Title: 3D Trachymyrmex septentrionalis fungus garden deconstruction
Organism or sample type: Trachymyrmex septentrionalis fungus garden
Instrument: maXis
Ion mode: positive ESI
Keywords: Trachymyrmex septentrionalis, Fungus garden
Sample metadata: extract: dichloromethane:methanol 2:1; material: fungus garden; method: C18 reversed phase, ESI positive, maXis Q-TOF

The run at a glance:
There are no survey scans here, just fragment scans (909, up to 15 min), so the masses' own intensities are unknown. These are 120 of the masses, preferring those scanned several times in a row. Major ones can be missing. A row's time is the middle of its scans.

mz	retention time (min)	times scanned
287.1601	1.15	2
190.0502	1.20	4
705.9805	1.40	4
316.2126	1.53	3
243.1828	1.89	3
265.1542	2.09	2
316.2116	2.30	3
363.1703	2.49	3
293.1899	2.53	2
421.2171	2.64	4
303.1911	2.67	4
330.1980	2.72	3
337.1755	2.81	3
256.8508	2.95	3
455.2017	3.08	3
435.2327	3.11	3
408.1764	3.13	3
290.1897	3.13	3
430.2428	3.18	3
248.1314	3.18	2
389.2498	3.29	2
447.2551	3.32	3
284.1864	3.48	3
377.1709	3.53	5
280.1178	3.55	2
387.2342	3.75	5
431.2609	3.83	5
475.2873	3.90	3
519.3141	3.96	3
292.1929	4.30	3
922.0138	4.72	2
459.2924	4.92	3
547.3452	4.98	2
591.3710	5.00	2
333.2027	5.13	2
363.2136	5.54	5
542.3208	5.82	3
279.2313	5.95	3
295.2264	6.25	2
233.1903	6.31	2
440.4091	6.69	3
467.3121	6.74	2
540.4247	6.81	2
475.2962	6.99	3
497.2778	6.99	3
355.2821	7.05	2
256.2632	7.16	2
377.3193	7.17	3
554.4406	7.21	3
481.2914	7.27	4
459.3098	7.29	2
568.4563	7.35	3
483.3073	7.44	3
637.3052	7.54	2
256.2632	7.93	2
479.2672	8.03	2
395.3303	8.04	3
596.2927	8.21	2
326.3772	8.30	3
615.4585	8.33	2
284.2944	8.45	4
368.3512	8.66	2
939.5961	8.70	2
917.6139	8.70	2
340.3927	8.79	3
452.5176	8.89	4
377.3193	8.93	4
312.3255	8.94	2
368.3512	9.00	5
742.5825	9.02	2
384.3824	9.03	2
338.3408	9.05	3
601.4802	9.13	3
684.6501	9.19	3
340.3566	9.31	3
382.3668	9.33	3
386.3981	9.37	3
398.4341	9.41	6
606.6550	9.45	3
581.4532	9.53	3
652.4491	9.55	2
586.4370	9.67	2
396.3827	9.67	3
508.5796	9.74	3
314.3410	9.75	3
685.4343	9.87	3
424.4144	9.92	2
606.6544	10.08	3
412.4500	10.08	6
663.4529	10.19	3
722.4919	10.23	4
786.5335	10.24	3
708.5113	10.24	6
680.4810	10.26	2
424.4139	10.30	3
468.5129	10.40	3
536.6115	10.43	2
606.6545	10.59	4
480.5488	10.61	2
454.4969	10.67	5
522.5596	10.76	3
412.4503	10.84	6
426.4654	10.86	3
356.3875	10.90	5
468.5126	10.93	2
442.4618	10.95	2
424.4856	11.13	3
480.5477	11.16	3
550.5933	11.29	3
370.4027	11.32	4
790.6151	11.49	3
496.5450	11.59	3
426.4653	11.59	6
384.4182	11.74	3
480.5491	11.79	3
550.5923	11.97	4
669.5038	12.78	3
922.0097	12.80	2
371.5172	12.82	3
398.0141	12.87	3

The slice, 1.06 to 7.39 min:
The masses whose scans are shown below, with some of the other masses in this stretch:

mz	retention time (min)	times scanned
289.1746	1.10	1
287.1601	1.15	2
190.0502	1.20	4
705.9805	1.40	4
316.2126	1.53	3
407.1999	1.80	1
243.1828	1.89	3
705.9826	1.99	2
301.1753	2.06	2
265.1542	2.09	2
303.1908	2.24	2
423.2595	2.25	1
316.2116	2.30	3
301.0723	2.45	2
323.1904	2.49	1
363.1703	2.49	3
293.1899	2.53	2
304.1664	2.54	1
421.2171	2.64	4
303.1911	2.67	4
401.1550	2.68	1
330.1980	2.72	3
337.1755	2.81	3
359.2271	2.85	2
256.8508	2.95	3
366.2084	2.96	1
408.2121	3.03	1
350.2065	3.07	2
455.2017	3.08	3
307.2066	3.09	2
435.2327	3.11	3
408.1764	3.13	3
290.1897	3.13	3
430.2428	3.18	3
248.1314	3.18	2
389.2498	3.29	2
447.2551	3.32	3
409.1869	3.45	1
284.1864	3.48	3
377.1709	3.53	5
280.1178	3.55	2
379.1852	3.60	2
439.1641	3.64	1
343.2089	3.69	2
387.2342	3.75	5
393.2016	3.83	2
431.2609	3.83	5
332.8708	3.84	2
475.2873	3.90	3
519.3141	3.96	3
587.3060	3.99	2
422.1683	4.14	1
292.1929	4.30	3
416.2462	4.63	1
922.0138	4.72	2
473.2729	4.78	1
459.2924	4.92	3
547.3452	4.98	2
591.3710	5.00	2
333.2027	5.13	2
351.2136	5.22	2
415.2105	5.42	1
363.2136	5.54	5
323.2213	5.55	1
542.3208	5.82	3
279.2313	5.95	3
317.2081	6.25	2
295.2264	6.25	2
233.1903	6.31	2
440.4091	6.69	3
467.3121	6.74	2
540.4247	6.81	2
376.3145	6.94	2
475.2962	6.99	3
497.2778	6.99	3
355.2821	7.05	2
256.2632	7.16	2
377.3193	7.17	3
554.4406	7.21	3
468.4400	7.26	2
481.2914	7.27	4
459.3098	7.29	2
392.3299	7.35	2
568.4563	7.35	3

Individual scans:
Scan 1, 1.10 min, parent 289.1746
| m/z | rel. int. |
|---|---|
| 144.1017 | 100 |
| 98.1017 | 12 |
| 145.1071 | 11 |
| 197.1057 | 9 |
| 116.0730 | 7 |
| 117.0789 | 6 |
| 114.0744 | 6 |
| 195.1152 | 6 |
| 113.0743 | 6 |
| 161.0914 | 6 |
Likely formula C13H24N2O5 ([M+H]+, ion C13H25N2O5+). Class: Carboxylic acids and derivatives.
Peak formulas, by exact mass:
144.1017 = C7H14NO2+

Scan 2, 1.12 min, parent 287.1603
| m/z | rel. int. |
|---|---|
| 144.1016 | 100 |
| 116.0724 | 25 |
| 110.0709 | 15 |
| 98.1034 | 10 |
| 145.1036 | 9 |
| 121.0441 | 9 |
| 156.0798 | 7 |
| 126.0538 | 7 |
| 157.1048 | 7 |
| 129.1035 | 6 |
Likely formula C13H22N2O5 ([M+H]+, ion C13H23N2O5+). Class: Carboxylic acids and derivatives.
Peak formulas, by exact mass:
129.1035 = C6H13N2O+
144.1016 = C7H14NO2+

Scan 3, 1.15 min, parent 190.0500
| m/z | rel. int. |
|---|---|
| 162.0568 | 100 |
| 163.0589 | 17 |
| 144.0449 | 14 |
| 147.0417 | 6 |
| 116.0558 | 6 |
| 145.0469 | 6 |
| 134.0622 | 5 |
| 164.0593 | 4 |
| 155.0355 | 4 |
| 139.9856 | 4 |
Ion formula C10H8NO3+; adduct and structure open. This scan alone may not settle the call.

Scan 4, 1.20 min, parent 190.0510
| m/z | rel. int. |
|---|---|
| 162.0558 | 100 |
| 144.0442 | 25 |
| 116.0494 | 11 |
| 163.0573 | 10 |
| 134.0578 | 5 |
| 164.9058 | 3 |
[M+H]+ of C10H7NO3, probably Kynurenic acid, O=C(O)c1cc(=O)c2ccccc2[nH]1. Class: Quinolines and derivatives.
Structure candidates for C10H7NO3 [M+H]+, most likely first:
Kynurenic acid, O=C(O)c1cc(=O)c2ccccc2[nH]1, p=80%
8-hydroxy-2-quinolinecarboxylic acid, O=C(O)c1ccc2cccc(O)c2n1, p=5%
none of these, p=15%
Peak formulas, by exact mass:
116.0494 = C8H6N+ (C2H2O3 lost)
144.0442 = C9H6NO+ (CH2O2 lost)
162.0558 = C9H8NO2+ (CO lost)

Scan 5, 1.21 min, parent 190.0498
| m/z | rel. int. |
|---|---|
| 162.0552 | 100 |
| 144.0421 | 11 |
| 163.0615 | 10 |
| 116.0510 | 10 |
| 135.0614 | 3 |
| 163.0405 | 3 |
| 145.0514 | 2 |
[M+H]+ of C10H7NO3; best candidate, uncertain: Kynurenic acid, O=C(O)c1cc(=O)c2ccccc2[nH]1. This scan alone may not settle the call.
Structure candidates for C10H7NO3 [M+H]+, most likely first:
Kynurenic acid, O=C(O)c1cc(=O)c2ccccc2[nH]1, p=60%
8-hydroxy-2-quinolinecarboxylic acid, O=C(O)c1ccc2cccc(O)c2n1, p=4%
none of these, p=36%
Peak formulas, by exact mass:
162.0552 = C9H8NO2+ (CO lost)

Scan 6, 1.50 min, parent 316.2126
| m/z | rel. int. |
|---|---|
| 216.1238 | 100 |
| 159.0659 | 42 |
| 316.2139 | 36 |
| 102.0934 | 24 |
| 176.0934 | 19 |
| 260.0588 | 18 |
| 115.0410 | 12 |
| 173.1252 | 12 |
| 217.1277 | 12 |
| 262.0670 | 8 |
Likely formula C16H29NO5 ([M+H]+, ion C16H30NO5+). This scan alone may not settle the call.
Structure candidates for C16H29NO5 [M+H]+, most likely first:
COC(=O)CCC(=O)OCCN1C(C)(C)CC(O)CC1(C)C, p=15%
C=C(CC(=O)OC)OOCCN1C(C)(C)CC(O)CC1(C)C, p=7%
none of these, p=78%
Peak formulas, by exact mass:
115.0410 = C8H5N+•
159.0659 = C7H11O4+
176.0934 = C7H14NO4+
216.1238 = C10H18NO4+
316.2139 = C16H30NO5+ precursor

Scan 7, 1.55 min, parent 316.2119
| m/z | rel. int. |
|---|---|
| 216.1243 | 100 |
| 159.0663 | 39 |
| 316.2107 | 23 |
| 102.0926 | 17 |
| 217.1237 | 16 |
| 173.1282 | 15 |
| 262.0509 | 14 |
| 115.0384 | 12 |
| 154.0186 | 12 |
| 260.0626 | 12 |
Likely formula C16H29NO5 ([M+H]+, ion C16H30NO5+).
Structure candidates, most likely first:
COC(=O)CCC(=O)OCCN1C(C)(C)CC(O)CC1(C)C as [M+H]+, p=25%
C=C(CC(=O)OC)OOCCN1C(C)(C)CC(O)CC1(C)C as [M+H]+, p=14%
Artemether, COC1OC2OC3(C)CCC4C(C)CCC(C1C)C24OO3 as [M+NH4]+, p=5%
COC(=O)CCC(=O)OCCN1C(C)(C)CCC(O)C1(C)C as [M+H]+, p=4%
none of these, p=52%
Peak formulas, by exact mass:
102.0926 = C5H12NO+
115.0384 = C5H7O3+
159.0663 = C7H11O4+
216.1243 = C10H18NO4+
217.1237 = C14H17O2+
316.2107 = C16H30NO5+ precursor

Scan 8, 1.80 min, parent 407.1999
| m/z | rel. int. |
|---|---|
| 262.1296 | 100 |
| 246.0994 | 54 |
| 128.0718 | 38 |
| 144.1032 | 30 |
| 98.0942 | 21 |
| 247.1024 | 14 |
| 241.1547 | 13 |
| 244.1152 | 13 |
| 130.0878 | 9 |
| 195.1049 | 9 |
Small ions: 144.1032 C7H14NO2+, 130.0878 C6H12NO2+, 128.0718 C6H10NO2+.

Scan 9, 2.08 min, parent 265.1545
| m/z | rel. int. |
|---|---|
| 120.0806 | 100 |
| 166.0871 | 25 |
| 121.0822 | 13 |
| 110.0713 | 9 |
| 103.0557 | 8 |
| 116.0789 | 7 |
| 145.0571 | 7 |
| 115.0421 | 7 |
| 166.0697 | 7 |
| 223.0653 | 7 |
Likely formula C14H20N2O3 ([M+H]+, ion C14H21N2O3+). This scan alone may not settle the call.
Structure candidates for C14H20N2O3 [M+H]+, most likely first:
Phenylalanylvaline, CC(C)C(NC(=O)C(N)Cc1ccccc1)C(=O)O, p=12%
none of these, p=88%
Peak formulas, by exact mass:
103.0557 = C8H7+
120.0806 = C8H10N+
166.0871 = C9H12NO2+ (C5H9NO lost)

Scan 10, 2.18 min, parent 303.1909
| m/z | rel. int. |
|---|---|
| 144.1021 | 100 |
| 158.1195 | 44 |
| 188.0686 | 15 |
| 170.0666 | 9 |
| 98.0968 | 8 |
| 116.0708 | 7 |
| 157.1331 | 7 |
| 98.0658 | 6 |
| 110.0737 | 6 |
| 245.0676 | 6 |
Likely formula C14H26N2O5 ([M+H]+, ion C14H27N2O5+). Class: Carboxylic acids and derivatives.
Peak formulas, by exact mass:
98.0968 = C6H12N+
116.0708 = C5H10NO2+
144.1021 = C7H14NO2+
157.1331 = C8H17N2O+

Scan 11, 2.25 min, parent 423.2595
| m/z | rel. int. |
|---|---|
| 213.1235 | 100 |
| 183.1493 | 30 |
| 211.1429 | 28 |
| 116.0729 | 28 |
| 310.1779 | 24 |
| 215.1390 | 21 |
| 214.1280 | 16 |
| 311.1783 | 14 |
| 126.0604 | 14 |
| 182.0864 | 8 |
Ion formula probably C21H35N4O5+.
Structure candidates for C21H34N4O5 [M+H]+, most likely first:
CCC(C)C(N)C(=O)N1CCCC1C(=O)N1CCCC1C(=O)N1CCCC1C(=O)O (in silico), p=5%
CCC(C)C(NC(=O)C1CCCN1)C(=O)N1CCCC1C(=O)N1CCCC1C(=O)O (in silico), p=3%
CC(C)CC(N)C(=O)N1CCCC1C(=O)N1CCCC1C(=O)N1CCCC1C(=O)O (in silico), p=3%
none of these, p=89%
Peak formulas, by exact mass:
183.1493 = C10H19N2O+
213.1235 = C10H17N2O3+
215.1390 = C10H19N2O3+
310.1779 = C15H24N3O4+
311.1783 = C19H23N2O2+

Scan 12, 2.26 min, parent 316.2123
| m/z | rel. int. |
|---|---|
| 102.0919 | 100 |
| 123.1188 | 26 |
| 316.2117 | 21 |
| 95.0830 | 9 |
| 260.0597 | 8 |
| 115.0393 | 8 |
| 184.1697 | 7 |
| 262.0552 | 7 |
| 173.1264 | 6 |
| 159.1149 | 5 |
Likely formula C16H29NO5 ([M+H]+, ion C16H30NO5+). This scan alone may not settle the call.
Structure candidates for C16H29NO5 [M+H]+, most likely first:
COC(=O)CCC(=O)OCCN1C(C)(C)CC(O)CC1(C)C, p=9%
CC1(C)CC(OC(=O)CCCC(=O)O)CC(C)(C)N1CCO (in silico), p=3%
none of these, p=88%
Peak formulas, by exact mass:
102.0919 = C5H12NO+
115.0393 = C5H7O3+
184.1697 = C11H22NO+
316.2117 = C16H30NO5+ precursor

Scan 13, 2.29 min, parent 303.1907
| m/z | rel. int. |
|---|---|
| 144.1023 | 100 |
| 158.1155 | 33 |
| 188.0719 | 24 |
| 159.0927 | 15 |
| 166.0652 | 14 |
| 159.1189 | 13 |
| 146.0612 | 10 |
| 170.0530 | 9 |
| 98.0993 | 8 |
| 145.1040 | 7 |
Ion formula probably C14H27N2O5+.
Peak formulas, by exact mass:
144.1023 = C7H14NO2+
146.0612 = C9H8NO+
159.0927 = C10H11N2+
166.0652 = C12H8N+

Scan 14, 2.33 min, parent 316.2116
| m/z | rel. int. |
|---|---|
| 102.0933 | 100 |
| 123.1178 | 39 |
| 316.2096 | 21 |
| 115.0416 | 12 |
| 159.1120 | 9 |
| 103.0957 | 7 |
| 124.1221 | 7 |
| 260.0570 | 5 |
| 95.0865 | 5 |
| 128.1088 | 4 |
Ion formula C16H30NO5+; adduct and structure open. This scan alone may not settle the call. Much of the strong signal is not assigned to this ion.

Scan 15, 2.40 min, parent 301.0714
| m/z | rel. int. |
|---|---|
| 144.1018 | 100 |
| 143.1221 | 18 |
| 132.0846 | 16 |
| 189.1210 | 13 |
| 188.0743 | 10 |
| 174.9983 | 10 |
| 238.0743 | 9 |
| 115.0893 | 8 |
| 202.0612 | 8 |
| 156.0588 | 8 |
Not annotated.

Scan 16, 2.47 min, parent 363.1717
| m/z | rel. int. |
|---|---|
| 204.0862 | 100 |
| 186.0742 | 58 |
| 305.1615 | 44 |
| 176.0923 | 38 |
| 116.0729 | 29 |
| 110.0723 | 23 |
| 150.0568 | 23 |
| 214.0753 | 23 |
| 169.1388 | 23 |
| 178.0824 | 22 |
Unassigned.

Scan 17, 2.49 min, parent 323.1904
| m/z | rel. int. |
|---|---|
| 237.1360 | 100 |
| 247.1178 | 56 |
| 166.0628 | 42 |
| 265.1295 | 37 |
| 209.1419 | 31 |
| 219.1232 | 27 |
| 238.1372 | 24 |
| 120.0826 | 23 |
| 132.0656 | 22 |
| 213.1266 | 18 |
Small ions: 132.0656 C5H10NO3+.

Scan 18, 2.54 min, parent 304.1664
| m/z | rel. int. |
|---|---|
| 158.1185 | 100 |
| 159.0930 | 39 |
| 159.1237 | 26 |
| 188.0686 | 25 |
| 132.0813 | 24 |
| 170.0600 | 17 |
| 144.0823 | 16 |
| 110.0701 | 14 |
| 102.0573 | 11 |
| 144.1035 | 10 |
Tentatively Val-trp, CC(C)C(N)C(=O)NC(Cc1c[nH]c2ccccc12)C(=O)O or a related isomer (C16H21N3O3, [M+H]+). Class: Carboxylic acids and derivatives. This scan alone may not settle the call.
Structure candidates for C16H21N3O3 [M+H]+, most likely first:
Val-trp, CC(C)C(N)C(=O)NC(Cc1c[nH]c2ccccc12)C(=O)O, p=22%
tryptophylvaline, CC(C)C(NC(=O)C(N)Cc1c[nH]c2ccccc12)C(=O)O, p=3%
2-(2-aminopentanoylamino)-3-(1H-indol-3-yl)propanoic acid, CCCC(N)C(=O)NC(Cc1c[nH]c2ccccc12)C(=O)O, p=3%
none of these, p=72%
Peak formulas, by exact mass:
132.0813 = C9H10N+
144.0823 = C10H10N+
144.1035 = C7H14NO2+
158.1185 = C8H16NO2+
159.0930 = C10H11N2+
170.0600 = C11H8NO+

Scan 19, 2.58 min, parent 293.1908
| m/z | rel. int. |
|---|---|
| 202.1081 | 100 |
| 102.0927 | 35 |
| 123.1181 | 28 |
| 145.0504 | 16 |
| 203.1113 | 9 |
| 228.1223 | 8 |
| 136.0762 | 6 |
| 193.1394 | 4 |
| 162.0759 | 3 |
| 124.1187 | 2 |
Small ions: 123.1181 C9H15+, 102.0927 C5H12NO+.

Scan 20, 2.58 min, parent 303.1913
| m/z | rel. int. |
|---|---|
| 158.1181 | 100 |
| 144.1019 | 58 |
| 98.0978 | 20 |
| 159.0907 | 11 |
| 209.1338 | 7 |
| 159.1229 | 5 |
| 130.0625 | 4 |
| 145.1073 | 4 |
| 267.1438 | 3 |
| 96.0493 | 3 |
Likely formula C14H26N2O5 ([M+H]+, ion C14H27N2O5+). Class: Carboxylic acids and derivatives.
Peak formulas, by exact mass:
98.0978 = C6H12N+
144.1019 = C7H14NO2+
158.1181 = C8H16NO2+

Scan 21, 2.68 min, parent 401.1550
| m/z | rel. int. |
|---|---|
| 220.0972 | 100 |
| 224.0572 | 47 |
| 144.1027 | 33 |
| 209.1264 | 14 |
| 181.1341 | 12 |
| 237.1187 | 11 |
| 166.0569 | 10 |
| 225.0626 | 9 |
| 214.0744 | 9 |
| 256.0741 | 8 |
Ion formula probably C17H25N2O9+.
Peak formulas, by exact mass:
144.1027 = C7H14NO2+
181.1341 = C10H17N2O+
220.0972 = C12H14NO3+
224.0572 = C10H10NO5+

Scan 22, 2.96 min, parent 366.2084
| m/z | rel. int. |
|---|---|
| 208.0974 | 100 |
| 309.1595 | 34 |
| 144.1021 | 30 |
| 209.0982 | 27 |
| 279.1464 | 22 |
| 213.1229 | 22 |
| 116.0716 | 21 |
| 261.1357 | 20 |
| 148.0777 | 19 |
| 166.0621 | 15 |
Small ions: 116.0716 C5H10NO2+.

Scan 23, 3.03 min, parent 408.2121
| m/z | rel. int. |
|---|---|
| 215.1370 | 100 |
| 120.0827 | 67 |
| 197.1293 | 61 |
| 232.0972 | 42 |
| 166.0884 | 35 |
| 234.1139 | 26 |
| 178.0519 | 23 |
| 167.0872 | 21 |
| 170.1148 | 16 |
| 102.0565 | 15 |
Ion formula C20H30N3O6+; adduct and structure open. This scan alone may not settle the call.

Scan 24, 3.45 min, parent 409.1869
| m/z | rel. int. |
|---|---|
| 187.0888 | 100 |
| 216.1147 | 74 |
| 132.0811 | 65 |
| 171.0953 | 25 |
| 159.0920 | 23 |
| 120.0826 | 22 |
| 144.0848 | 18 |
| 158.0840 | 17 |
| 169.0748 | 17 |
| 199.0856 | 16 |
Ion formula C22H25N4O4+; adduct and structure open. Class: Carboxylic acids and derivatives.
Peak formulas, by exact mass:
132.0811 = C9H10N+
158.0840 = C10H10N2+•
159.0920 = C10H11N2+
169.0748 = C8H11NO3+•
199.0856 = C9H13NO4+•
216.1147 = C12H14N3O+

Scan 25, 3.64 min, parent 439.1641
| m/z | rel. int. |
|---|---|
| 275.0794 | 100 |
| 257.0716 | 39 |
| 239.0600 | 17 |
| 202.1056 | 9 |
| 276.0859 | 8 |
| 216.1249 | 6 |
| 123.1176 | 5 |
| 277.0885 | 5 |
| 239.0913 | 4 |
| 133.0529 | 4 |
Small ions: 123.1176 C9H15+. Tentative formulas, best first: C19H27N4O6S+, score 0.08.

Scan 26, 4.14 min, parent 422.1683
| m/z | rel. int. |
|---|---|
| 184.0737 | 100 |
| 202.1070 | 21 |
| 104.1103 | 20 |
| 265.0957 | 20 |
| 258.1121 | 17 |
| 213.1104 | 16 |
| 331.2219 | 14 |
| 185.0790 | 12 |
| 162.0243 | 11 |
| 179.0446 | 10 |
Tentative formulas, best first: C16H29N3O8P+, score 0.08.

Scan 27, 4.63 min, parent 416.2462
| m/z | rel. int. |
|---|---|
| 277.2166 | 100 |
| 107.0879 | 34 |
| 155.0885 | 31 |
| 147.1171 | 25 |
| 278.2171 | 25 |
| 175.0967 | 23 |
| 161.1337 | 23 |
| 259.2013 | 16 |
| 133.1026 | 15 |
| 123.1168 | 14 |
Ion formula probably C21H38NO5S+.
Peak formulas, by exact mass:
123.1168 = C9H15+
133.1026 = C10H13+
147.1171 = C11H15+
155.0885 = C9H15S+
161.1337 = C12H17+
175.0967 = C8H15O4+
277.2166 = C18H29O2+

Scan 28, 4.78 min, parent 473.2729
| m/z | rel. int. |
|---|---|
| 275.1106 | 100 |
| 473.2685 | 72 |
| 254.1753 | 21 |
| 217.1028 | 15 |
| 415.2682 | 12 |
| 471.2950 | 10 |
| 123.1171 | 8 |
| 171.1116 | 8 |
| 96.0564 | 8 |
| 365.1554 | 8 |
Small ions: 123.1171 C9H15+.

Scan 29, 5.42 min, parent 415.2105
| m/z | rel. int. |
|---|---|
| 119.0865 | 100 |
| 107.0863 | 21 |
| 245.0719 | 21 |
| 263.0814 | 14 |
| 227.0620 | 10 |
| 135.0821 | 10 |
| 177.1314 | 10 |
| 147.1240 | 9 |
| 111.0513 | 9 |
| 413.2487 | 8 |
Likely formula C24H30O6 ([M+H]+, ion C24H31O6+).
Peak formulas, by exact mass:
107.0863 = C8H11+
119.0865 = C9H11+

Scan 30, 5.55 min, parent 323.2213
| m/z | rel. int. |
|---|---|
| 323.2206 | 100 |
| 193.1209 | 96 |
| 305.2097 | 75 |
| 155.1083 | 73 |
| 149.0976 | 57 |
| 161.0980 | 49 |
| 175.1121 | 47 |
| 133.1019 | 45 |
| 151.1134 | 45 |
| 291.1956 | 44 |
Ion formula C19H31O4+; adduct and structure open. This scan alone may not settle the call.

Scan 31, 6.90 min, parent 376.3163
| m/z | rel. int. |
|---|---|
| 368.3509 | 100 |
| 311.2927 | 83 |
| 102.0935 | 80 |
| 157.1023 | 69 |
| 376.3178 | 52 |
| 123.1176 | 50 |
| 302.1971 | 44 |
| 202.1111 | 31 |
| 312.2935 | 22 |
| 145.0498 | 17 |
Small ions: 157.1023 C12H13+, 123.1176 C9H15+.

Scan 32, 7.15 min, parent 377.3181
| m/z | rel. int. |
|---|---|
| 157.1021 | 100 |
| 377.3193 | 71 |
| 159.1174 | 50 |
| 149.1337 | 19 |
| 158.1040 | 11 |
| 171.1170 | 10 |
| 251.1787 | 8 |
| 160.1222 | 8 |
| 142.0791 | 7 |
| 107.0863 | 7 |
Ion formula probably C23H46KO+. This ion alone may not settle the call.

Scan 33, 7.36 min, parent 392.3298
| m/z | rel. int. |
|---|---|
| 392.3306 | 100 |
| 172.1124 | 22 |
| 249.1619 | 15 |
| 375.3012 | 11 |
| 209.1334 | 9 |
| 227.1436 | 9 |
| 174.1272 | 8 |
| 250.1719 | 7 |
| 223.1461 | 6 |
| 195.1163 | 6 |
Small ions: 172.1124 C12H14N+.

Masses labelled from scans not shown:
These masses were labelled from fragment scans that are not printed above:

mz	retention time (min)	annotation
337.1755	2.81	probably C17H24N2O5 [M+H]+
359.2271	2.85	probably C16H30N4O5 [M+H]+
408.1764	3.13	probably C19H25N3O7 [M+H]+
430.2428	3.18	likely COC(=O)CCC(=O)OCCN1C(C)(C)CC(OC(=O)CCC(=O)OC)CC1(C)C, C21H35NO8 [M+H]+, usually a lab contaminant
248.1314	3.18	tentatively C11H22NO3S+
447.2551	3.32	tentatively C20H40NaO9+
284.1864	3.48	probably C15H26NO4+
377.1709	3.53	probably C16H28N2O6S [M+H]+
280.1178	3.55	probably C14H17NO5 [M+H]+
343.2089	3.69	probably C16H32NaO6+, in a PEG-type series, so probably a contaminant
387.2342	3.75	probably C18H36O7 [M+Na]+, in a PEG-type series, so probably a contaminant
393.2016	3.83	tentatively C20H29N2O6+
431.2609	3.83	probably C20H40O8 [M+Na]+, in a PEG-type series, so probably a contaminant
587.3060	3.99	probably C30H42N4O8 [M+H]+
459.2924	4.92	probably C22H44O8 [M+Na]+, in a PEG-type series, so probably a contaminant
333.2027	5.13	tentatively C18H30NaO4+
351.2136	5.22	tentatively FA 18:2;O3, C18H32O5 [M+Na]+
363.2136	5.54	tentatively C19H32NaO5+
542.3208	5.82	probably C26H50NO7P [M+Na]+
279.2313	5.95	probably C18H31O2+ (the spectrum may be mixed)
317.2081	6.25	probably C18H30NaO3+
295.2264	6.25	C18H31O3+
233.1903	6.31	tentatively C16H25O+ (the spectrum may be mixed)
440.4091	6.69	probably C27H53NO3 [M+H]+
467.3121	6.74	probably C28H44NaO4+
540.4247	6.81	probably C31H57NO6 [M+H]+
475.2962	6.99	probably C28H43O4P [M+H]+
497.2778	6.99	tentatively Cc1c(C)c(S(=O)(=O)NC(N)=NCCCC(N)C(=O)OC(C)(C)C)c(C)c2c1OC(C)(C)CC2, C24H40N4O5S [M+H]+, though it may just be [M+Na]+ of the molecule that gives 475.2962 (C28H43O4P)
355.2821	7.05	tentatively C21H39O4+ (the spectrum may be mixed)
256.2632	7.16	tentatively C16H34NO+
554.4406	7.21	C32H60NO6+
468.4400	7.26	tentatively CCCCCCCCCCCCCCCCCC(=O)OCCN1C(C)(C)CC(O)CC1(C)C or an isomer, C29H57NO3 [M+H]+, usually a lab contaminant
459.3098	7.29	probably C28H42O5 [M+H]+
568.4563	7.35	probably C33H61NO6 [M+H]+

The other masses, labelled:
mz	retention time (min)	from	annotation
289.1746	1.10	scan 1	probably C13H24N2O5 [M+H]+
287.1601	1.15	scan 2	probably C13H22N2O5 [M+H]+
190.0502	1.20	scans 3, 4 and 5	likely Kynurenic acid, C10H7NO3 [M+H]+
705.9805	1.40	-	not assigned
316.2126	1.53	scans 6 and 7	probably C16H29NO5 [M+H]+
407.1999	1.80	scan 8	not assigned
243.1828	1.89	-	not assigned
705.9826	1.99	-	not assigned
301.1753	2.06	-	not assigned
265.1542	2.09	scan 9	probably C14H20N2O3 [M+H]+
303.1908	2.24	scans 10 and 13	probably C14H26N2O5 [M+H]+
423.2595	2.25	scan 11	tentatively C21H35N4O5+
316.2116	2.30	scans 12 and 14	probably C16H29NO5 [M+H]+
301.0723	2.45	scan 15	not assigned
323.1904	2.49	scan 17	not assigned
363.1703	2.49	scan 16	not assigned
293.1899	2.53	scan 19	not assigned
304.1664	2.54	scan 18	tentatively Val-trp or an isomer, C16H21N3O3 [M+H]+
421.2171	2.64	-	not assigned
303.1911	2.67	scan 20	probably C14H26N2O5 [M+H]+
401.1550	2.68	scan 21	tentatively C17H25N2O9+
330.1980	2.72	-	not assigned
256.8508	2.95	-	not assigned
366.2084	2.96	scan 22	not assigned
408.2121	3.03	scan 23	probably C20H30N3O6+
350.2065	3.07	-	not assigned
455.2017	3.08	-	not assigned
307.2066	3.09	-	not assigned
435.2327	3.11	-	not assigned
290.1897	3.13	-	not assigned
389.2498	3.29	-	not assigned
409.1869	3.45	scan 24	C22H25N4O4+
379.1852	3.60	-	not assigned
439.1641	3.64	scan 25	not assigned
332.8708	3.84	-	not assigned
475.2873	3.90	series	likely an ethoxylated polymer, one of a series with steps of C2H4O
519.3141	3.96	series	likely an ethoxylated polymer, one of a series with steps of C2H4O
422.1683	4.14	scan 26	not assigned
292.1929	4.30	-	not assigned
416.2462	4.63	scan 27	tentatively C21H38NO5S+
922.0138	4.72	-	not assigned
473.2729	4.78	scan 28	not assigned
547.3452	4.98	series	likely an ethoxylated polymer, one of a series with steps of C2H4O
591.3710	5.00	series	likely an ethoxylated polymer, one of a series with steps of C2H4O
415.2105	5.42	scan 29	probably C24H30O6 [M+H]+
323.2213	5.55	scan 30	probably C19H31O4+
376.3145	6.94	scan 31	not assigned
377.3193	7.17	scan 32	tentatively C23H46KO+
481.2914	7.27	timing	probably [M+Na]+ of the molecule that gives 459.3098 (C28H42O5)
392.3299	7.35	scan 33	not assigned

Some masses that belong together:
- At 7.29 min, 2 masses probably come from one molecule, C28H42O5: 459.3098 [M+H]+ and 481.2914 [M+Na]+.